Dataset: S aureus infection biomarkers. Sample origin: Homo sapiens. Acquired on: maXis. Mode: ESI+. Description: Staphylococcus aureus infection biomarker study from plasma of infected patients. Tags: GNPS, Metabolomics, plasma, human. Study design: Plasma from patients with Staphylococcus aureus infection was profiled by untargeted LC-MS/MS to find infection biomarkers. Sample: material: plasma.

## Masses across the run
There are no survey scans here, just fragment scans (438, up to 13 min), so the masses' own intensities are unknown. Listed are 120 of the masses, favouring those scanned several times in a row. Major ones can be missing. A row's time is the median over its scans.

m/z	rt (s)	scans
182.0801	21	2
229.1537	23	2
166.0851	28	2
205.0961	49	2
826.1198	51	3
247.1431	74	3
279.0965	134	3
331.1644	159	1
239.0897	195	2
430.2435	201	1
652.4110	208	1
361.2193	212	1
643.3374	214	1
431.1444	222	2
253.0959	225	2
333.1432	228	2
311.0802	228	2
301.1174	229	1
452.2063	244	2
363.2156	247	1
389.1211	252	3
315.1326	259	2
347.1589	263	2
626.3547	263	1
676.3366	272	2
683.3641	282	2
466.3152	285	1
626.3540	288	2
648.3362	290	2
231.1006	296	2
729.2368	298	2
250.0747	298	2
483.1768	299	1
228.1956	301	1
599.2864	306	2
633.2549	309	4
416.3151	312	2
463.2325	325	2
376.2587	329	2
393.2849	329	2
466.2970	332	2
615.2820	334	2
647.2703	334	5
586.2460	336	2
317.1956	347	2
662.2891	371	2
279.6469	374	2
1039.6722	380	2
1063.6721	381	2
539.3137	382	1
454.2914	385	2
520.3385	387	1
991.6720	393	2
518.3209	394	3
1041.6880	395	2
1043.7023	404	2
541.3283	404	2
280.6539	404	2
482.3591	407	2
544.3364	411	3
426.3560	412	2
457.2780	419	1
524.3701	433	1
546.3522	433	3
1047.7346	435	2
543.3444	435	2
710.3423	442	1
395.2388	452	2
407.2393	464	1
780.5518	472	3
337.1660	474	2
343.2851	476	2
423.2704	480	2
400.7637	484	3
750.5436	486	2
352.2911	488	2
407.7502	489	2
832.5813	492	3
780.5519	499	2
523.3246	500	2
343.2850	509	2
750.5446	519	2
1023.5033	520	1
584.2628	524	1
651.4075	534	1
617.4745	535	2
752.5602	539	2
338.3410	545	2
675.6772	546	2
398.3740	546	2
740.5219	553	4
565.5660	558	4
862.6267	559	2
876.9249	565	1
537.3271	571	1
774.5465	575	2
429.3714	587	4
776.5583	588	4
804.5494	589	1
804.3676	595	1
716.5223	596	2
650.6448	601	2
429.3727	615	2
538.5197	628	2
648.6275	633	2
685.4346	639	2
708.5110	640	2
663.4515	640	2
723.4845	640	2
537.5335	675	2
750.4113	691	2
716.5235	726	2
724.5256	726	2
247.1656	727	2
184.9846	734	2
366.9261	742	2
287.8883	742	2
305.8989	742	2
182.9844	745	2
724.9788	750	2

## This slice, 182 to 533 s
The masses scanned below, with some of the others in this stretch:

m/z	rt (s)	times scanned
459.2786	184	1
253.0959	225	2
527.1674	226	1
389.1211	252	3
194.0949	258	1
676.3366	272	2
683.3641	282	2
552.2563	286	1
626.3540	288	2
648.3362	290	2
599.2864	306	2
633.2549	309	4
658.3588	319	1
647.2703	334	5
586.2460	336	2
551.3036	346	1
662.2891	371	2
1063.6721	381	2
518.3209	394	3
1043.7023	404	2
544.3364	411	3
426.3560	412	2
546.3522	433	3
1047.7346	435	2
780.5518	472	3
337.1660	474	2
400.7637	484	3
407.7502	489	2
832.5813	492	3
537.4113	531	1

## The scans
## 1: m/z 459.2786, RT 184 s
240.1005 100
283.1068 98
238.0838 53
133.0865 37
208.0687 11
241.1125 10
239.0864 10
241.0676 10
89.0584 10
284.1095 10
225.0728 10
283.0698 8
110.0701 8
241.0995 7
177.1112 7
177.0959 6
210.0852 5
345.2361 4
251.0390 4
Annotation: Ion formula C20H43O11+; adduct and structure open. This scan alone may not settle the call.

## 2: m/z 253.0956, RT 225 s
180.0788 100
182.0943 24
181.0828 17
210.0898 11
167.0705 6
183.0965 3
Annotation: Level 2: Carbamazepine-10,11-epoxide | C15H12N2O2 | [M+H]+ | NC(=O)N1c2ccccc2C2OC2c2ccccc21 Alternative with the same formula: 2-Hydroxycarbamazepine (NC(=O)N1c2ccccc2C=Cc2cc(O)ccc21).
Peak assignments: 180.0788 C13H10N+ (loss of C2H3NO2) | 182.0943 C13H12N+ (loss of C2HNO2) | 210.0898 C14H12NO+ (loss of HNCO)

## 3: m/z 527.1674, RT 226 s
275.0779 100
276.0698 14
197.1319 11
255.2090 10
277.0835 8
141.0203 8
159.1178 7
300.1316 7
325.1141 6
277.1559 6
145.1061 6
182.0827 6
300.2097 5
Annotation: Comes out with scan 2, and the two masses fit one molecule, C15H12N2O2, as [M+H]+ there and [2M+Na]+ here. Without that clue: Tentatively Oxcarbazepine, NC(=O)N1c2ccccc2CC(=O)c2ccccc21 (C15H12N2O2, [2M+Na]+). Confidence 0.52. Class: Benzazepines. Another ion of the same compound would help confirm this.
Peak assignments: 197.1319 C15H17+

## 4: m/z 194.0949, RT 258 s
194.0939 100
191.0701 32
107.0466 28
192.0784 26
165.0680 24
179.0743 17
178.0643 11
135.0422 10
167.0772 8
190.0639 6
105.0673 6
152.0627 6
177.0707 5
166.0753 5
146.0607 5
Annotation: Ion formula C14H12N+; adduct and structure open. This scan alone may not settle the call.

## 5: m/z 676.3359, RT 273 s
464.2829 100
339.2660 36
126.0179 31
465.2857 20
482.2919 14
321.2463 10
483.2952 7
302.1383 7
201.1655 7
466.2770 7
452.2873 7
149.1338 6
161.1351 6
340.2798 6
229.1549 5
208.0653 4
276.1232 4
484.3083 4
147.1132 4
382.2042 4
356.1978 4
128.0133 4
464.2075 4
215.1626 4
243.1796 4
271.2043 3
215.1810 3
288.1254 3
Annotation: Ion C32H54NO12S+, likely [M+H]+ of C32H53NO12S; structure open. Confidence 0.79. Class: Steroids and steroid derivatives.
Possible structures for C32H53NO12S [M+H]+ (probability): CC(CCC(=O)NCCS(=O)(=O)O)C1CCC2C3CCC4CC(OC5OC(C(=O)O)C(O)C(O)C5O)CCC4(CO)C3CCC12C (in silico): 5% | CC(CCC(=O)NCCS(=O)(=O)O)C1CCC2C3C(OC4OC(C(=O)O)C(O)C(O)C4O)CC4CC(O)CCC4(C)C3CCC12C (in silico): 4% | CC(CCC(=O)NCCS(=O)(=O)O)C1CCC2C3CC(O)C4CC(OC5OC(C(=O)O)C(O)C(O)C5O)CCC4(C)C3CCC12C: 3% | none of these: 88%
Peak assignments: 126.0179 C5H4NO3+ | 161.1351 C9H21S+ | 201.1655 C12H25S+ | 339.2660 C24H35O+

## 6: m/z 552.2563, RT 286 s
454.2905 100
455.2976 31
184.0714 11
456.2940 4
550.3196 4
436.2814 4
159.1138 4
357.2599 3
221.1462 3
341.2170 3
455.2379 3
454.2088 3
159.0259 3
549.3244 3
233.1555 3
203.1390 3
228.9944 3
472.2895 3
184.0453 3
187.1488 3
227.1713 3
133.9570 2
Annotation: Ion formula probably C26H43NNaO8S+. Another ion of the same compound would help confirm this. Confidence 0.54.
Peak assignments: 184.0714 C10H11NNaO+ | 454.2905 C26H41NNaO4+ (loss of H2O4S) | 455.2976 C25H43O7+ (loss of CNNaOS)

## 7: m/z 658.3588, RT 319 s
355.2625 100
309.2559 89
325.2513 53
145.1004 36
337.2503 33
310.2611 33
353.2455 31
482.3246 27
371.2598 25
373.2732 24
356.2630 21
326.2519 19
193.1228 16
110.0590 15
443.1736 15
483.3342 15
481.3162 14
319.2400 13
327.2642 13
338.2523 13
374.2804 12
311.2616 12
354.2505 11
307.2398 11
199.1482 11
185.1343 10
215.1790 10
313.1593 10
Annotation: Losses from the precursor: C6H8O6 to 482.3246. By mass alone: 145.1004 C11H13+.

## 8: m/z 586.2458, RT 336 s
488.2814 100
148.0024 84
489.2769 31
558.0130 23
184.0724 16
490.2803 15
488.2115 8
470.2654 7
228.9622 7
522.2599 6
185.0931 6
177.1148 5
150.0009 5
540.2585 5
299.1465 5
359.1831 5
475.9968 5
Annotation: Ion formula C26H45NNaO8S2+; adduct and structure open. Confidence 0.99. Class: Steroids and steroid derivatives.
Peak assignments: 185.0931 C11H14NaO+ | 228.9622 C8H5O4S2+ | 488.2115 C23H38NO6S2+ (loss of C3H7NaO2) | 489.2769 C26H42NaO7+ (loss of H3NOS2) | 540.2585 C25H43NNaO8S+ (loss of CH2S)

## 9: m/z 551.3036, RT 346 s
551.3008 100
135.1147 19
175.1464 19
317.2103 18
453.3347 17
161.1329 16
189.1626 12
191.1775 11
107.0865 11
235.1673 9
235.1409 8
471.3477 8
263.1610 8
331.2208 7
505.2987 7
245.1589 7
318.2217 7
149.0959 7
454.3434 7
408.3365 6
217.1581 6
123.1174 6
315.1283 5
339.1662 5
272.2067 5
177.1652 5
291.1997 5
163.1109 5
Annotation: Ion C30H47O7S+, likely [M+H]+ of C30H46O7S; structure open. Confidence 0.92. Class: Prenol lipids.
Possible structures for C30H46O7S [M+H]+ (probability): CC1(C(=O)O)CCC2(C)CCC3(C)C(=CC(=O)C4C5(C)CCC(OS(=O)(=O)O)C(C)(C)C5CCC43C)C2C1 (in silico): 21% | none of these: 79%
Peak assignments: 149.0959 C10H13O+ | 163.1109 C11H15O+ | 175.1464 C13H19+ | 189.1626 C14H21+ | 191.1775 C14H23+ | 217.1581 C15H21O+ | 235.1673 C15H23O2+ | 263.1610 C16H23O3+ | 408.3365 C29H44O+• | 453.3347 C30H45O3+ (loss of H2O4S) | 454.3434 C30H46O3+• | 551.3008 C30H47O7S+ (precursor)

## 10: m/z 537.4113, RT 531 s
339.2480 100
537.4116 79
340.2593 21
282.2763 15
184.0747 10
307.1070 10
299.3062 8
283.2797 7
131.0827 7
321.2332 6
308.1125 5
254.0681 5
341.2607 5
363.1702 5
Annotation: Ion formula probably C30H58NaO6+. Confidence 0.50.
Peak assignments: 339.2480 C18H36NaO4+ (loss of C12H22O2) | 537.4116 C30H58NaO6+ (precursor)

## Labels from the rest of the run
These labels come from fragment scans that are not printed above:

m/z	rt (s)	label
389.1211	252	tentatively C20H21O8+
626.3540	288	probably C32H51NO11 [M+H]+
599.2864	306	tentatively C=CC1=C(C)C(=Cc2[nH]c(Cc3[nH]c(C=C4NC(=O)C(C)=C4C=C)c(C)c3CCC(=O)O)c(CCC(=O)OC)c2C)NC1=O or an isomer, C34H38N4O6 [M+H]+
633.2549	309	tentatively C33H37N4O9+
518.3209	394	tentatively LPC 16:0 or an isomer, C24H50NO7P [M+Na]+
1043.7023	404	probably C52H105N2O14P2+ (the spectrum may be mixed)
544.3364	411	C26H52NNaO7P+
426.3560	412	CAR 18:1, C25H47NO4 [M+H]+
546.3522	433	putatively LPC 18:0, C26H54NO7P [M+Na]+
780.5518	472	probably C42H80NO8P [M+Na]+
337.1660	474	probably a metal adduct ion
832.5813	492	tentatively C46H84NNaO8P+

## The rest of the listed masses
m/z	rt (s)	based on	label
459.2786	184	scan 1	probably C20H43O11+
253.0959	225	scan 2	putatively Carbamazepine-10,11-epoxide or an isomer, C15H12N2O2 [M+H]+
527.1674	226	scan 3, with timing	tentatively Oxcarbazepine, C15H12N2O2 [2M+Na]+, though it may just be [2M+Na]+ of the molecule that gives 253.0959 (putatively Carbamazepine-10,11-epoxide or an isomer)
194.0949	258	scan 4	probably C14H12N+
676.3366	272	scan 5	probably C32H53NO12S [M+H]+
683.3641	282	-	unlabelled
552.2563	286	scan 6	tentatively C26H43NNaO8S+
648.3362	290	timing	probably [M+Na]+ of the molecule that gives 626.3540 (C32H51NO11)
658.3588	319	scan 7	unlabelled
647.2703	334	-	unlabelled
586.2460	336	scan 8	C26H45NNaO8S2+
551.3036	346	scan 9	probably C30H46O7S [M+H]+
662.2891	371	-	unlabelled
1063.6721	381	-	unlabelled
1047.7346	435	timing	probably [2M+H]+ of the molecule that gives 546.3522 (putatively LPC 18:0)
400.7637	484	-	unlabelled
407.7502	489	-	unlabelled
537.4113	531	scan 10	tentatively C30H58NaO6+

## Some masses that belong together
- At 288 s, 2 masses probably come from one molecule, C32H51NO11: 626.3540 [M+H]+ and 648.3362 [M+Na]+.
- At 433 s, 2 masses probably come from one molecule, putatively LPC 18:0 (C26H54NO7P): 546.3522 [M+Na]+ and 1047.7346 [2M+H]+.